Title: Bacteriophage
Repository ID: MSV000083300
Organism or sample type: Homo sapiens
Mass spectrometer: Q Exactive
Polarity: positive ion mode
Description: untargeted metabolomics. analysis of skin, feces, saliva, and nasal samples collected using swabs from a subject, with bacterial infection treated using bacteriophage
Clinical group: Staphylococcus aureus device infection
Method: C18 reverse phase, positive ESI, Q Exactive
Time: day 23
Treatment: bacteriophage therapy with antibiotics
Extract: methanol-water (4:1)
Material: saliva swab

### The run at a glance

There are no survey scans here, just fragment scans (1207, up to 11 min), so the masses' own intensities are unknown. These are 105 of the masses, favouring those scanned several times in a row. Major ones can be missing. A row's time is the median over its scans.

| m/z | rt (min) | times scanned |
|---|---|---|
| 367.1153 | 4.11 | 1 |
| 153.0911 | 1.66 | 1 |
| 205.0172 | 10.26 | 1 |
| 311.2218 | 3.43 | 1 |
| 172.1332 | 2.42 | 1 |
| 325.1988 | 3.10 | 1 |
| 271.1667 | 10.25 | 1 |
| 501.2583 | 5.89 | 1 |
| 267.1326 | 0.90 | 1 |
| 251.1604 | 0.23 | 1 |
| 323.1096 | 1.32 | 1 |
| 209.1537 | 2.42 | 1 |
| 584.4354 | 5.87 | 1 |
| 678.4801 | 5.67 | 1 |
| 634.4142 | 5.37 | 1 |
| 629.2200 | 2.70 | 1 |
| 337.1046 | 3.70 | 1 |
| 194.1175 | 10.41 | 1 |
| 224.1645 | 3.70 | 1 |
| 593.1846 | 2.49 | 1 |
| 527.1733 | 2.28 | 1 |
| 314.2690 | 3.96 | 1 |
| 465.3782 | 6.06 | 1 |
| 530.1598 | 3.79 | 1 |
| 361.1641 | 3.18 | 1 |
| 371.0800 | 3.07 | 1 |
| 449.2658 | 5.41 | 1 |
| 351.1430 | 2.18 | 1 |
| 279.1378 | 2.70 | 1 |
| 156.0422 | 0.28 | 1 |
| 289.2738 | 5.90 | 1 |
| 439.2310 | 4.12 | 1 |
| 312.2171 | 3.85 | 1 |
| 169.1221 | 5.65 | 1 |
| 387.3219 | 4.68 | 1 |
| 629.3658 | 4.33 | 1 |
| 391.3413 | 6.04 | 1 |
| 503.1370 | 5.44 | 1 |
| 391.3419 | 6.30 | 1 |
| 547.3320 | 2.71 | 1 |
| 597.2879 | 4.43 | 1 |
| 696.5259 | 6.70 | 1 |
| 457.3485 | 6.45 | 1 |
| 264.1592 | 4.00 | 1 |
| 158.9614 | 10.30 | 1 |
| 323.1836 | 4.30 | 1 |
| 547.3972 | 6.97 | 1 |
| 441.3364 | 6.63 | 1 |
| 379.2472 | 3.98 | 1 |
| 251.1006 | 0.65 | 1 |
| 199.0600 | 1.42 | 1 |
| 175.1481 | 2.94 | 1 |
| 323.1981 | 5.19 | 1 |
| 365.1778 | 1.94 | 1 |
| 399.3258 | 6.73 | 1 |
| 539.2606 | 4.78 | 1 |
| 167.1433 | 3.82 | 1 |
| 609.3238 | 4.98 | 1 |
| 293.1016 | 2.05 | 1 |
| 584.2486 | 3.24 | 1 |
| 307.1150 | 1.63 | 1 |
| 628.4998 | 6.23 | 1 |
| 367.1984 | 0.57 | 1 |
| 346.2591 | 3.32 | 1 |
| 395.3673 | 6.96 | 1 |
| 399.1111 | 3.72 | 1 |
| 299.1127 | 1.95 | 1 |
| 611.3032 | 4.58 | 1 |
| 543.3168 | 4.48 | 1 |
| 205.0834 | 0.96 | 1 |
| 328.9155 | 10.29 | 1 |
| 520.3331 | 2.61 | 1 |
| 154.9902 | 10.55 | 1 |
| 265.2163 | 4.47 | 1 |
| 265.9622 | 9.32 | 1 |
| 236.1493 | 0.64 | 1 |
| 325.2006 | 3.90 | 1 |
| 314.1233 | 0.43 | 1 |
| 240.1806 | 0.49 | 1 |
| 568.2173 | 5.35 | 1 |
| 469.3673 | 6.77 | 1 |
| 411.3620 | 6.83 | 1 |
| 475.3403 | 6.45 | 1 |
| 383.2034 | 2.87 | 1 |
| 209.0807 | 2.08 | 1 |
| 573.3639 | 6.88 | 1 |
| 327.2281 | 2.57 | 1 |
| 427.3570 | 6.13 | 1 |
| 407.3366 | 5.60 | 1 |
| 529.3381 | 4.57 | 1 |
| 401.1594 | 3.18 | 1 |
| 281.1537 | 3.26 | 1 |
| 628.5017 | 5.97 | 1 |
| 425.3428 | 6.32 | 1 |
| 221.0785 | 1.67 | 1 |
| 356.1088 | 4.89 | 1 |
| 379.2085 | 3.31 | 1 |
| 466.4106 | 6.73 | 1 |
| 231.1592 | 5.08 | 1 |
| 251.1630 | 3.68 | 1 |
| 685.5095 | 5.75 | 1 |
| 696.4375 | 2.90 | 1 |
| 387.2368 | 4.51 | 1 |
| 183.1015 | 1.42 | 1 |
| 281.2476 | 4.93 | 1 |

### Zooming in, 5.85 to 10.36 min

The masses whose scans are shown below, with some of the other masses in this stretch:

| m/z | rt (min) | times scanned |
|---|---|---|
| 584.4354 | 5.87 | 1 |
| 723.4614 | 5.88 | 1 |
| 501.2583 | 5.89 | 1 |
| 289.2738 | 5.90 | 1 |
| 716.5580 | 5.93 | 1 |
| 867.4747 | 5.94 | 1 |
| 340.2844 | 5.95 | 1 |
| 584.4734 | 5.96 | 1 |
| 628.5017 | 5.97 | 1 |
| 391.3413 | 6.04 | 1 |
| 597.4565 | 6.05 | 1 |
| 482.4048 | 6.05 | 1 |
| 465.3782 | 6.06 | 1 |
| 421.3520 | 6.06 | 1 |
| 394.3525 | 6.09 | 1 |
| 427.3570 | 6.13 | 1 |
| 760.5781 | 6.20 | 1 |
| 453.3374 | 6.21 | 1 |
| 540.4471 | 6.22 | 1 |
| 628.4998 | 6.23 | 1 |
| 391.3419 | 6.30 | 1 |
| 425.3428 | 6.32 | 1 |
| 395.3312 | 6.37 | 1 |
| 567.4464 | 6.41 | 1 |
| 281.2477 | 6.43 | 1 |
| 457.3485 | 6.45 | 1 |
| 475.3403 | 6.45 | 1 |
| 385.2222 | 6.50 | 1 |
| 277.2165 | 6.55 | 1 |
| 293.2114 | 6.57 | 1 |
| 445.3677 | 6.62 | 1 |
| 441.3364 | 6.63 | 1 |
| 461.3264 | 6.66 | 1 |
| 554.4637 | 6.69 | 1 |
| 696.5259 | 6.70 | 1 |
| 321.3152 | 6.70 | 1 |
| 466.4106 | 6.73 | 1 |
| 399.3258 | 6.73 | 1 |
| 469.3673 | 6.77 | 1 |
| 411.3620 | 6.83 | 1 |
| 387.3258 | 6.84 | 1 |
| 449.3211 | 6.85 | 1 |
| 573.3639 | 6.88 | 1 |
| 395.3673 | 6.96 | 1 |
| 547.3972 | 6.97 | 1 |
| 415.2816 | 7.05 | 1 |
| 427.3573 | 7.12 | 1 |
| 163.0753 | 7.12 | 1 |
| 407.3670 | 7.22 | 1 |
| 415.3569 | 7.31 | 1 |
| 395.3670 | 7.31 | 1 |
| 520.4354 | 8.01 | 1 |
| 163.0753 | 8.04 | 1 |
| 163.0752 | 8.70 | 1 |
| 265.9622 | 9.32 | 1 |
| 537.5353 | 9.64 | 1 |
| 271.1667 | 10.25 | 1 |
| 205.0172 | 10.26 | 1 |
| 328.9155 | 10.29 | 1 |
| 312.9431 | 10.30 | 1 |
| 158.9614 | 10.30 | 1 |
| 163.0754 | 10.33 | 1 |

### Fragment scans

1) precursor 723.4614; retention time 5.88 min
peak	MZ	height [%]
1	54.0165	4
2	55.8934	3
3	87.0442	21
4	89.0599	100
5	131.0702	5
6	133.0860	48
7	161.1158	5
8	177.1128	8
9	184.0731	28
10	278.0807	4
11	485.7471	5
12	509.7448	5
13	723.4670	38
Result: Fragments with one fitting formula: 133.0860 C6H13O3+, 131.0702 C6H11O3+, 89.0599 C4H9O2+, 87.0442 C4H7O2+. Often a marker: 133.0860 (polyethylene glycol unit), 89.0599 (polyethylene glycol unit); isomers are possible. No formula scored well. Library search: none.

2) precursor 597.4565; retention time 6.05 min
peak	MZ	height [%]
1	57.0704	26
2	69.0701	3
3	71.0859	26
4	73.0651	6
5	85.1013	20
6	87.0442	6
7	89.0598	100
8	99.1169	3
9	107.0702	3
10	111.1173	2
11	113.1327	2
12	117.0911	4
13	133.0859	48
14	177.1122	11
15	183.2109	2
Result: Composition C31H65O10+; not identified further. Estimated probability 0.99. Class: Organooxygen compounds.
Annotated peaks: 177.1122: C8H17O4+ | 133.0859: C6H13O3+ | 89.0598: C4H9O2+ | 87.0442: C4H7O2+ | 85.1013: C6H13+ | 73.0651: C4H9O+ | 71.0859: C5H11+ | 57.0704: C4H9+

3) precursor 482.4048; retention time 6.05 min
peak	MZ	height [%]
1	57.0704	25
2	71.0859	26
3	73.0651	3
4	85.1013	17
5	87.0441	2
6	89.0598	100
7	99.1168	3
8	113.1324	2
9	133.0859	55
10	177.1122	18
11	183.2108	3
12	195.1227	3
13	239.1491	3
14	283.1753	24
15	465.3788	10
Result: C25H56NO7+; most likely C25H52O7 as [M+NH4]+. No structure assigned. Estimated probability 1.00. Class: Organooxygen compounds.
Annotated peaks: 465.3788: C25H53O7+ (loss of NH3) | 283.1753: C12H27O7+ | 85.1013: C6H13+ | 71.0859: C5H11+ | 57.0704: C4H9+

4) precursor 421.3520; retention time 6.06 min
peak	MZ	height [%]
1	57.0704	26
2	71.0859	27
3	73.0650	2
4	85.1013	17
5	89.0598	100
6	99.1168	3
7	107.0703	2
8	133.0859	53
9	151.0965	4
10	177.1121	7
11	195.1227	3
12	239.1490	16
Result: C23H49O6+; most likely C23H48O6 as [M+H]+. No structure assigned. Estimated probability 0.98. Class: Organooxygen compounds.
Candidates for C23H48O6 [M+H]+, with the chance of each: 0.48 2-[2-[2-[2-(2-tridecoxyethoxy)ethoxy]ethoxy]ethoxy]ethanol, CCCCCCCCCCCCCOCCOCCOCCOCCOCCO | 0.52 not listed
Annotated peaks: 239.1490: C10H23O6+ | 85.1013: C6H13+ | 71.0859: C5H11+ | 57.0704: C4H9+

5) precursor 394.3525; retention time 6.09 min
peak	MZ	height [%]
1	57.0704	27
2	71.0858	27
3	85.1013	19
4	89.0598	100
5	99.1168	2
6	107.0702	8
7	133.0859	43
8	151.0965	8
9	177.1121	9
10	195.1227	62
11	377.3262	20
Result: C21H48NO5+; most likely C21H44O5 as [M+NH4]+. No structure assigned. Estimated probability 0.99. Class: Organooxygen compounds.
Annotated peaks: 377.3262: C21H45O5+ (loss of NH3) | 195.1227: C8H19O5+ | 151.0965: C6H15O4+ | 107.0702: C4H11O3+ | 85.1013: C6H13+ | 71.0858: C5H11+ | 57.0704: C4H9+

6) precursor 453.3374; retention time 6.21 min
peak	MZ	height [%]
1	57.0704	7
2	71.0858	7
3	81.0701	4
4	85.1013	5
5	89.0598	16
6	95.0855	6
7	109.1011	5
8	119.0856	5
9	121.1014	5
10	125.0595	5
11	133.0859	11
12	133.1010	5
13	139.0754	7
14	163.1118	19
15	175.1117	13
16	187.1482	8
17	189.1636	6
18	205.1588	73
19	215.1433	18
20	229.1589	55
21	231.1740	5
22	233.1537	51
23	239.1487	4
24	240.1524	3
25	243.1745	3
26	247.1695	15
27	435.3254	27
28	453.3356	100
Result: Composition C30H45O3+; not identified further. Estimated probability 0.92.
Annotated peaks: 453.3356: C30H45O3+ precursor | 435.3254: C30H43O2+ (loss of H2O) | 247.1695: C16H23O2+ | 243.1745: C17H23O+ | 233.1537: C15H21O2+ | 231.1740: C16H23O+ | 229.1589: C16H21O+ | 215.1433: C15H19O+ | 205.1588: C14H21O+ | 189.1636: C14H21+ | 187.1482: C14H19+ | 175.1117: C12H15O+ | 163.1118: C11H15O+ | 139.0754: C8H11O2+ | 133.1010: C10H13+ | 125.0595: C7H9O2+ | 121.1014: C9H13+ | 119.0856: C9H11+ | 109.1011: C8H13+ | 95.0855: C7H11+ | 85.1013: C6H13+ | 81.0701: C6H9+ | 71.0858: C5H11+ | 57.0704: C4H9+

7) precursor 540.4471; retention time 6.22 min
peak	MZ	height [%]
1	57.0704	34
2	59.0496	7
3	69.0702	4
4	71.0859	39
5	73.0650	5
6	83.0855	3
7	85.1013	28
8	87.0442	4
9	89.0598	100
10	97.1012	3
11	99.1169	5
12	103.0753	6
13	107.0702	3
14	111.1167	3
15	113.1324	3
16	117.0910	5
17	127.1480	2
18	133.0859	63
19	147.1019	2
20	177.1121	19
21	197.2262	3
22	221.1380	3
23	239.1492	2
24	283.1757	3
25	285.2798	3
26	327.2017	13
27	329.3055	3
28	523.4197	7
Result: C28H62NO8+; most likely C28H58O8 as [M+NH4]+. No structure assigned. Estimated probability 0.98. Class: Organooxygen compounds.
Candidates for C28H58O8 [M+NH4]+, with the chance of each: 0.48 CCCCCCCCCCCCCCOCCOCCOCCOCCOCCOCCOCCO | 0.52 not listed
Annotated peaks: 523.4197: C28H59O8+ (loss of NH3) | 327.2017: C14H31O8+ | 117.0910: C6H13O2+ | 103.0753: C5H11O2+ | 99.1169: C7H15+ | 87.0442: C4H7O2+ | 85.1013: C6H13+ | 73.0650: C4H9O+ | 71.0859: C5H11+ | 59.0496: C3H7O+ | 57.0704: C4H9+

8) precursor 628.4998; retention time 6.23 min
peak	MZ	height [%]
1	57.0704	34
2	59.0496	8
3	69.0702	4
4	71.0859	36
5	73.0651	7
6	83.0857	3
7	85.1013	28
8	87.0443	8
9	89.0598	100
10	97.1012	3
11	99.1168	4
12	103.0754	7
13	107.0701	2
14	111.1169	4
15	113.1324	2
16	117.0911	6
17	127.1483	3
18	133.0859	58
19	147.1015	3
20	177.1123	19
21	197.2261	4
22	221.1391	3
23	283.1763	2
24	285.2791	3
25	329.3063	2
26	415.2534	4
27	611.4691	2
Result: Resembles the [M+NH4]+ spectrum of Polidocanol (CCCCCCCCCCCCOCCOCCOCCOCCOCCOCCOCCOCCOCCO, m/z 600.4681); the precursor differs by +C2H4. 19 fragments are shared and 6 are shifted. Formula C32H66O10, [M+NH4]+. Most simply C2H4 more (chain two carbons longer, or two methyls), position undetermined.
Annotated peaks: 415.2534: C18H39O10+ | 329.3063: C20H41O3+ | 285.2791: C18H37O2+ | 283.1763: C12H27O7+ | 221.1391: C10H21O5+ | 197.2261: C14H29+ | 177.1123: C8H17O4+ | 133.0859: C6H13O3+ | 127.1483: C9H19+ | 117.0911: C6H13O2+ | 113.1324: C8H17+ | 111.1169: C8H15+ | 107.0701: C4H11O3+ | 99.1168: C7H15+ | 97.1012: C7H13+ | 89.0598: C4H9O2+ | 87.0443: C4H7O2+ | 85.1013: C6H13+ | 83.0857: C6H11+ | 73.0651: C4H9O+ | 71.0859: C5H11+ | 69.0702: C5H9+ | 57.0704: C4H9+

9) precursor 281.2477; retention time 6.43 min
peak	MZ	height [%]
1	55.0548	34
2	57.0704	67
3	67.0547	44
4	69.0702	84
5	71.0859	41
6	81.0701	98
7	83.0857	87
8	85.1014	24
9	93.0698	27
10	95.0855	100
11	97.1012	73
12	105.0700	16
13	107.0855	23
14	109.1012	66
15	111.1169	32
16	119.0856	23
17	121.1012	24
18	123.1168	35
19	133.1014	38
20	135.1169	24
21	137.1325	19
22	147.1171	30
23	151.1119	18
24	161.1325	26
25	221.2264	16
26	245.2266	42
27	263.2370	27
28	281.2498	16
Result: Composition C18H33O2+; not identified further. Estimated probability 1.00. Class: Fatty Acyls.
Annotated peaks: 281.2498: C18H33O2+ precursor | 263.2370: C18H31O+ (loss of H2O) | 245.2266: C18H29+ (loss of 2 H2O) | 221.2264: C16H29+ (loss of C2H4O2) | 151.1119: C10H15O+ | 147.1171: C11H15+ | 137.1325: C10H17+ | 135.1169: C10H15+ | 133.1014: C10H13+ | 123.1168: C9H15+ | 121.1012: C9H13+ | 119.0856: C9H11+ | 111.1169: C8H15+ | 109.1012: C8H13+ | 107.0855: C8H11+ | 105.0700: C8H9+ | 97.1012: C7H13+ | 95.0855: C7H11+ | 93.0698: C7H9+ | 85.1014: C6H13+ | 83.0857: C6H11+ | 81.0701: C6H9+ | 71.0859: C5H11+ | 69.0702: C5H9+ | 67.0547: C5H7+ | 57.0704: C4H9+ | 55.0548: C4H7+

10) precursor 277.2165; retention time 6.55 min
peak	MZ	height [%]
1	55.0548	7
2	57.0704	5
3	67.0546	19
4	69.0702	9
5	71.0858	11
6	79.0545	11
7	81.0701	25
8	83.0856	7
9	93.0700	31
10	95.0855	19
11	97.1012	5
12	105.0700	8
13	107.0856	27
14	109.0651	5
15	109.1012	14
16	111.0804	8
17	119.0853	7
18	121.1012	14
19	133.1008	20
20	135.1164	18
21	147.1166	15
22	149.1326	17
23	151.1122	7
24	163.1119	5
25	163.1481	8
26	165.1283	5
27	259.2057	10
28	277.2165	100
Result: Composition C18H29O2+; not identified further. Estimated probability 1.00.
Annotated peaks: 277.2165: C18H29O2+ precursor | 259.2057: C18H27O+ (loss of H2O) | 165.1283: C11H17O+ | 163.1481: C12H19+ | 163.1119: C11H15O+ | 151.1122: C10H15O+ | 149.1326: C11H17+ | 147.1166: C11H15+ | 135.1164: C10H15+ | 133.1008: C10H13+ | 121.1012: C9H13+ | 119.0853: C9H11+ | 111.0804: C7H11O+ | 109.1012: C8H13+ | 109.0651: C7H9O+ | 107.0856: C8H11+ | 105.0700: C8H9+ | 97.1012: C7H13+ | 95.0855: C7H11+ | 93.0700: C7H9+ | 83.0856: C6H11+ | 81.0701: C6H9+ | 79.0545: C6H7+ | 71.0858: C5H11+ | 69.0702: C5H9+ | 67.0546: C5H7+ | 57.0704: C4H9+ | 55.0548: C4H7+

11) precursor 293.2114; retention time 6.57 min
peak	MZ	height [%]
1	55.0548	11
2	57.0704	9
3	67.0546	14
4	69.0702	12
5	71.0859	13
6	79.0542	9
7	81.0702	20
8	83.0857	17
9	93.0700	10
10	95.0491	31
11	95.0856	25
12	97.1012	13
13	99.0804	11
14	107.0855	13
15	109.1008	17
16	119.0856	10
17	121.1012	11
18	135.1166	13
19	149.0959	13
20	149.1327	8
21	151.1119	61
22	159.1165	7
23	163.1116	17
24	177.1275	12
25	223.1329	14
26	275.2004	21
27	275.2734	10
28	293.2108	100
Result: Composition C18H29O3+; not identified further. Estimated probability 1.00.
Annotated peaks: 293.2108: C18H29O3+ precursor | 275.2004: C18H27O2+ (loss of H2O) | 223.1329: C13H19O3+ (loss of C5H10) | 177.1275: C12H17O+ | 163.1116: C11H15O+ | 159.1165: C12H15+ | 151.1119: C10H15O+ | 149.1327: C11H17+ | 149.0959: C10H13O+ | 135.1166: C10H15+ | 121.1012: C9H13+ | 119.0856: C9H11+ | 109.1008: C8H13+ | 107.0855: C8H11+ | 99.0804: C6H11O+ | 97.1012: C7H13+ | 95.0856: C7H11+ | 95.0491: C6H7O+ | 93.0700: C7H9+ | 83.0857: C6H11+ | 81.0702: C6H9+ | 79.0542: C6H7+ | 71.0859: C5H11+ | 69.0702: C5H9+ | 67.0546: C5H7+ | 57.0704: C4H9+ | 55.0548: C4H7+

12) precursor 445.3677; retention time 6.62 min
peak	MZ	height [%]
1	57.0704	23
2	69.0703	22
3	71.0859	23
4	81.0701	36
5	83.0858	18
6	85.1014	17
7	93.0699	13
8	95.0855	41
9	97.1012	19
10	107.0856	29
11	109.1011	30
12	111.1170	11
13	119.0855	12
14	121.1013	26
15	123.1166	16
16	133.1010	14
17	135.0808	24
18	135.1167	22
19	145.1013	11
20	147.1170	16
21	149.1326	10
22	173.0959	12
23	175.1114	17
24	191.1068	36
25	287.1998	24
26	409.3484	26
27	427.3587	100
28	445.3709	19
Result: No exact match. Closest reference: cholestan-6-oxo-3,5-diol (LMST01010126), CC(C)CCCC(C)C1CCC2C3CC(=O)C4(O)CC(O)CCC4(C)C3CCC12C ([M+H-H2O]+ 401.3414), shifted by +44.0262 (+C2H4O). 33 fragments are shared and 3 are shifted. Ion formula C29H49O3+. Treat the relationship as a lead only.
Annotated peaks: 445.3709: C29H49O3+ precursor | 427.3587: C29H47O2+ (loss of H2O) | 175.1114: C12H15O+ | 149.1326: C11H17+ | 147.1170: C11H15+ | 145.1013: C11H13+ | 135.1167: C10H15+ | 135.0808: C9H11O+ | 133.1010: C10H13+ | 123.1166: C9H15+ | 121.1013: C9H13+ | 119.0855: C9H11+ | 111.1170: C8H15+ | 109.1011: C8H13+ | 107.0856: C8H11+ | 97.1012: C7H13+ | 95.0855: C7H11+ | 93.0699: C7H9+ | 83.0858: C6H11+ | 81.0701: C6H9+ | 71.0859: C5H11+ | 69.0703: C5H9+ | 57.0704: C4H9+

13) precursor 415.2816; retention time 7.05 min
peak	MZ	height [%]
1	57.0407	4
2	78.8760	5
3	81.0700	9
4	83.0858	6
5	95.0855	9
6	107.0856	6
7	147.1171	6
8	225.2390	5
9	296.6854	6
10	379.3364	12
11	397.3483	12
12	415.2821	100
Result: C24H40NaO4+; most likely C24H40O4 as [M+Na]+. No structure assigned.

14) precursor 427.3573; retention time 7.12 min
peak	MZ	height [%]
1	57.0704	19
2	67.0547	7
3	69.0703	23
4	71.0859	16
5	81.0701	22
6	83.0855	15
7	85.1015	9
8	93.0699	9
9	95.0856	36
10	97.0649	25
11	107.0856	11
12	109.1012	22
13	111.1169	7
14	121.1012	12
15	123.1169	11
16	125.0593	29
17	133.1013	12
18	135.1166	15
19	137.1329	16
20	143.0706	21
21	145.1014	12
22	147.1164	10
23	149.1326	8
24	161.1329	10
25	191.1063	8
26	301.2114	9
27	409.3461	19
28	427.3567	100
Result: Composition C29H47O2+; not identified further. Estimated probability 1.00. Class: Steroids and steroid derivatives.
Annotated peaks: 427.3567: C29H47O2+ precursor | 409.3461: C29H45O+ (loss of H2O) | 191.1063: C12H15O2+ | 161.1329: C12H17+ | 149.1326: C11H17+ | 147.1164: C11H15+ | 145.1014: C11H13+ | 137.1329: C10H17+ | 135.1166: C10H15+ | 133.1013: C10H13+ | 125.0593: C7H9O2+ | 123.1169: C9H15+ | 121.1012: C9H13+ | 111.1169: C8H15+ | 109.1012: C8H13+ | 107.0856: C8H11+ | 97.0649: C6H9O+ | 95.0856: C7H11+ | 93.0699: C7H9+ | 85.1015: C6H13+ | 83.0855: C6H11+ | 81.0701: C6H9+ | 71.0859: C5H11+ | 69.0703: C5H9+ | 67.0547: C5H7+ | 57.0704: C4H9+

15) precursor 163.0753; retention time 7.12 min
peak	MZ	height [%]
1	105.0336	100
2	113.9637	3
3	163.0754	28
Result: C10H11O2+; most likely C10H10O2 as [M+H]+. No structure assigned. Estimated probability 0.92.
Annotated peaks: 163.0754: C10H11O2+ precursor | 105.0336: C7H5O+ (loss of C3H6O)

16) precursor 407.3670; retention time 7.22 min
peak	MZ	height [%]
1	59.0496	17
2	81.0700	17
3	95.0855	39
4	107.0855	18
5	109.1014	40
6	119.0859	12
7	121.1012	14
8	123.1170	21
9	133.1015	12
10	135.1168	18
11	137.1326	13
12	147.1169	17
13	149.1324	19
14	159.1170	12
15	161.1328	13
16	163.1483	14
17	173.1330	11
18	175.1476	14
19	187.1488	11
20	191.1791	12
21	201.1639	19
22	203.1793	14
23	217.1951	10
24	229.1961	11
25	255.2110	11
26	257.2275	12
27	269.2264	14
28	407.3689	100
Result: Composition C30H47+; not identified further. Estimated probability 0.97.
Annotated peaks: 407.3689: C30H47+ precursor | 269.2264: C20H29+ | 257.2275: C19H29+ | 255.2110: C19H27+ | 229.1961: C17H25+ | 217.1951: C16H25+ | 203.1793: C15H23+ | 201.1639: C15H21+ | 191.1791: C14H23+ | 187.1488: C14H19+ | 175.1476: C13H19+ | 173.1330: C13H17+ | 163.1483: C12H19+ | 161.1328: C12H17+ | 159.1170: C12H15+ | 149.1324: C11H17+ | 147.1169: C11H15+ | 137.1326: C10H17+ | 135.1168: C10H15+ | 133.1015: C10H13+ | 123.1170: C9H15+ | 121.1012: C9H13+ | 119.0859: C9H11+ | 109.1014: C8H13+ | 107.0855: C8H11+ | 95.0855: C7H11+ | 81.0700: C6H9+

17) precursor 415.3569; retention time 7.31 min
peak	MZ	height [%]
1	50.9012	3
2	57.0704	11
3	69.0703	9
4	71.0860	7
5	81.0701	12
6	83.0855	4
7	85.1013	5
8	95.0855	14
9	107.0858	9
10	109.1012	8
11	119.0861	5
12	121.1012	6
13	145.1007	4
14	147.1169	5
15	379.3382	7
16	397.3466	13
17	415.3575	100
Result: C28H47O2+; most likely C28H46O2 as [M+H]+. No structure assigned. Estimated probability 0.80. Class: Steroids and steroid derivatives.
Candidates for C28H46O2 [M+H]+, with the chance of each: 0.12 7-Ketocampesterol, CC(C)C(C)CCC(C)C1CCC2C3C(=O)C=C4CC(O)CCC4(C)C3CCC12C | 0.10 CC(C)C(C)CCC(C)C1CCC2C3C(C=O)=C4CC(O)CCC4(C)C3CCC12C | 0.04 5a-Campestan-3,6-dion, CC(C)C(C)CCC(C)C1CCC2C3CC(=O)C4CC(=O)CCC4(C)C3CCC12C | 0.04 CCC(CCCC1CCC2C3C(=O)C=C4CC(O)CCC4(C)C3CCC12C)C(C)C | 0.03 CC(CCCC(C)(C)C)C1CCC2C3C(=O)C=C4CC(O)CCC4(C)C3CCC12C | 0.67 not listed
Annotated peaks: 415.3575: C28H47O2+ precursor | 397.3466: C28H45O+ (loss of H2O) | 147.1169: C11H15+ | 145.1007: C11H13+ | 121.1012: C9H13+ | 119.0861: C9H11+ | 109.1012: C8H13+ | 107.0858: C8H11+ | 95.0855: C7H11+ | 85.1013: C6H13+ | 83.0855: C6H11+ | 81.0701: C6H9+ | 71.0860: C5H11+ | 69.0703: C5H9+ | 57.0704: C4H9+

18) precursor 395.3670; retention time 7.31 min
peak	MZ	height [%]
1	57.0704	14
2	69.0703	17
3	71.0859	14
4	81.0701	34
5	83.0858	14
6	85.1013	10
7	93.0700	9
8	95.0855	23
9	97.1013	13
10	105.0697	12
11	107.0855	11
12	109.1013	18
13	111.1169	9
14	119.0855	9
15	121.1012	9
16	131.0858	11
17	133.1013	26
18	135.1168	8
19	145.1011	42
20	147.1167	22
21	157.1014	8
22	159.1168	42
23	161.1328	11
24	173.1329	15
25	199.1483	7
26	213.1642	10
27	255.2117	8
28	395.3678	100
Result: Composition C29H47+; not identified further. Estimated probability 0.99. Class: Steroids and steroid derivatives.
Annotated peaks: 395.3678: C29H47+ precursor | 255.2117: C19H27+ | 213.1642: C16H21+ | 199.1483: C15H19+ | 173.1329: C13H17+ | 161.1328: C12H17+ | 159.1168: C12H15+ | 157.1014: C12H13+ | 147.1167: C11H15+ | 145.1011: C11H13+ | 135.1168: C10H15+ | 133.1013: C10H13+ | 131.0858: C10H11+ | 121.1012: C9H13+ | 119.0855: C9H11+ | 111.1169: C8H15+ | 109.1013: C8H13+ | 107.0855: C8H11+ | 105.0697: C8H9+ | 97.1013: C7H13+ | 95.0855: C7H11+ | 93.0700: C7H9+ | 85.1013: C6H13+ | 83.0858: C6H11+ | 81.0701: C6H9+ | 71.0859: C5H11+ | 69.0703: C5H9+ | 57.0704: C4H9+

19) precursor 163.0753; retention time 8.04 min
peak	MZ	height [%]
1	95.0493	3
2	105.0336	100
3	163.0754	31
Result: C10H11O2+; most likely C10H10O2 as [M+H]+. No structure assigned. Estimated probability 0.91. Class: Benzene and substituted derivatives.
Candidates for C10H10O2 [M+H]+, with the chance of each: 0.33 Allyl benzoate, C=CCOC(=O)c1ccccc1 | 0.19 Benzoylacetone, CC(=O)CC(=O)c1ccccc1 | 0.11 1-(7-methoxycyclohepta-1,3,4,6-tetraen-1-yl)ethanone, COC1=CC=C=CC=C1C(C)=O | 0.37 not listed
Annotated peaks: 163.0754: C10H11O2+ precursor | 105.0336: C7H5O+ (loss of C3H6O)

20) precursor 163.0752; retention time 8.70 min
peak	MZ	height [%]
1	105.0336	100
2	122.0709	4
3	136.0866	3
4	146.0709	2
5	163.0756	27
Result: C10H11O2+; most likely C10H10O2 as [M+H]+. No structure assigned. Estimated probability 0.92.
Candidates for C10H10O2 [M+H]+, with the chance of each: 0.33 Allyl benzoate, C=CCOC(=O)c1ccccc1 | 0.18 Benzoylacetone, CC(=O)CC(=O)c1ccccc1 | 0.09 1-(7-methoxycyclohepta-1,3,4,6-tetraen-1-yl)ethanone, COC1=CC=C=CC=C1C(C)=O | 0.40 not listed
Annotated peaks: 163.0756: C10H11O2+ precursor | 105.0336: C7H5O+ (loss of C3H6O)

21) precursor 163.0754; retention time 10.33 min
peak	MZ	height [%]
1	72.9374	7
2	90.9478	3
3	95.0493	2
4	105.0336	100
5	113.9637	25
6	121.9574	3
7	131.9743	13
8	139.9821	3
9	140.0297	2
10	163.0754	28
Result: Composition C10H11O2+; not identified further. Estimated probability 0.92.
Annotated peaks: 163.0754: C10H11O2+ precursor | 105.0336: C7H5O+ (loss of C3H6O)

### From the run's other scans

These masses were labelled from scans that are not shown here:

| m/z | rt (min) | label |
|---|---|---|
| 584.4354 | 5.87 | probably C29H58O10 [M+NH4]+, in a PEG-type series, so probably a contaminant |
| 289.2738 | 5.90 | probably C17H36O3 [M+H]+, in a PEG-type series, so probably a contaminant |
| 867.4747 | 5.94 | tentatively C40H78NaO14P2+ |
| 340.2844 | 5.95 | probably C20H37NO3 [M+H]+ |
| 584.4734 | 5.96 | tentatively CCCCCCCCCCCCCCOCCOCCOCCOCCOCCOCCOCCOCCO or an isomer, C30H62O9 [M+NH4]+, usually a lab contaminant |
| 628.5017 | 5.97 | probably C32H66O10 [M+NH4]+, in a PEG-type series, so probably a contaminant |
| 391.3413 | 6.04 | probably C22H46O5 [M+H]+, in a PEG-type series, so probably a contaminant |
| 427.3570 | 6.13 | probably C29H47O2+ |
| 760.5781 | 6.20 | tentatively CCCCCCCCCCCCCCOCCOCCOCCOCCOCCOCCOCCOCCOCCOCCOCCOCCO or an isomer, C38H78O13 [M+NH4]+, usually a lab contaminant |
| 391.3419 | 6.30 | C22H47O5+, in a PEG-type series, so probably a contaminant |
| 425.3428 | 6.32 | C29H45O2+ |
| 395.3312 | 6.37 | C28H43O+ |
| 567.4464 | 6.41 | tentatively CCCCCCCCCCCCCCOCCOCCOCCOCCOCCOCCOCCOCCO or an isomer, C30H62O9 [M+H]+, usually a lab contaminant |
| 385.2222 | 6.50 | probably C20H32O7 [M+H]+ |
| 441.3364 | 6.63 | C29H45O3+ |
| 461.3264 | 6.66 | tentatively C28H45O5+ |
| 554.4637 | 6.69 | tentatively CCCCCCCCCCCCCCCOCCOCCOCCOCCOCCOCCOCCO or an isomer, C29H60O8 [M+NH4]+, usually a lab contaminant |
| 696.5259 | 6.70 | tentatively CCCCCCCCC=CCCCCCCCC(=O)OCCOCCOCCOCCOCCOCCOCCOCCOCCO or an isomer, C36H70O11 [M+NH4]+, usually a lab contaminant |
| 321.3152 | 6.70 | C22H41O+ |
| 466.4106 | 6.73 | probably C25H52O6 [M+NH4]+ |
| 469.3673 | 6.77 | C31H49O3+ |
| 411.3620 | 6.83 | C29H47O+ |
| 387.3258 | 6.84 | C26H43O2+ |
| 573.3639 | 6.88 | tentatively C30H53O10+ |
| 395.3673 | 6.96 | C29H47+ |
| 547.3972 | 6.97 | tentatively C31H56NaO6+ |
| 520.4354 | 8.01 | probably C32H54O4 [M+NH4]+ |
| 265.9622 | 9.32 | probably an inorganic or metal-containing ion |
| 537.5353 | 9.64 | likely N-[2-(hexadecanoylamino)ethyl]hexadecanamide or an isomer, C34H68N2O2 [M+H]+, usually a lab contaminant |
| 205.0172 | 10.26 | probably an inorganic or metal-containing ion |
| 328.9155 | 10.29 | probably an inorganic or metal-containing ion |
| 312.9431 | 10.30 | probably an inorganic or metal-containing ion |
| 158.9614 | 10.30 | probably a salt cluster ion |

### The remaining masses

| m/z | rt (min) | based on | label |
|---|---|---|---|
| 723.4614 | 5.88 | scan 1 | unknown |
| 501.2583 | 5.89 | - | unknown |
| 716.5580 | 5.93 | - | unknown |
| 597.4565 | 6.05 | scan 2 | C31H65O10+, in a PEG-type series, so probably a contaminant |
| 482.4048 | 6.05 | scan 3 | probably C25H52O7 [M+NH4]+, in a PEG-type series, so probably a contaminant |
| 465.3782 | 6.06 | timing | probably [M+H]+ of the molecule that gives 482.4048 (C25H52O7), in a PEG-type series, so probably a contaminant |
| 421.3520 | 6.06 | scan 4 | probably C23H48O6 [M+H]+, in a PEG-type series, so probably a contaminant |
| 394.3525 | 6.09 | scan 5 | probably C21H44O5 [M+NH4]+, in a PEG-type series, so probably a contaminant |
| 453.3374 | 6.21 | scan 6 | C30H45O3+ |
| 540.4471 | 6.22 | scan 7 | probably C28H58O8 [M+NH4]+, in a PEG-type series, so probably a contaminant |
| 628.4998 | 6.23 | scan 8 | probably C32H66O10 [M+NH4]+, in a PEG-type series, so probably a contaminant |
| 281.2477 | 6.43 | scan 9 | C18H33O2+ |
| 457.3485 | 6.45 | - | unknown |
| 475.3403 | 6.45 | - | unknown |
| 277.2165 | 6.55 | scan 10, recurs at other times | C18H29O2+ (perhaps background, or a peak's tail) |
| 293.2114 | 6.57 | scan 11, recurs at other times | C18H29O3+ (perhaps background, or a peak's tail) |
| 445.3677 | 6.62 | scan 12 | C29H49O3+ |
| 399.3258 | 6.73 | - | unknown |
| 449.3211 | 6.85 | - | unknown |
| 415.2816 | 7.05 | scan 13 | probably C24H40O4 [M+Na]+ |
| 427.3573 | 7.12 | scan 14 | C29H47O2+ |
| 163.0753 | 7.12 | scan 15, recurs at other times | probably C10H10O2 [M+H]+ (perhaps background, or a peak's tail) |
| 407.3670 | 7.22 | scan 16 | C30H47+ |
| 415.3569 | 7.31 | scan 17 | probably C28H46O2 [M+H]+ |
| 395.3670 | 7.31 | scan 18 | C29H47+ |
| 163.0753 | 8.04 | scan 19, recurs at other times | probably C10H10O2 [M+H]+ (perhaps background, or a peak's tail) |
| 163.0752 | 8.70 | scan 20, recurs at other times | probably C10H10O2 [M+H]+ (perhaps background, or a peak's tail) |
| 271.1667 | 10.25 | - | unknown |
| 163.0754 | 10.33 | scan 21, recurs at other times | C10H11O2+ (perhaps background, or a peak's tail) |

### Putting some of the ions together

- At 6.05 min, 2 masses probably come from one molecule, C25H52O7, in a PEG-type series, so probably a contaminant: 482.4048 [M+NH4]+ and 465.3782 [M+H]+.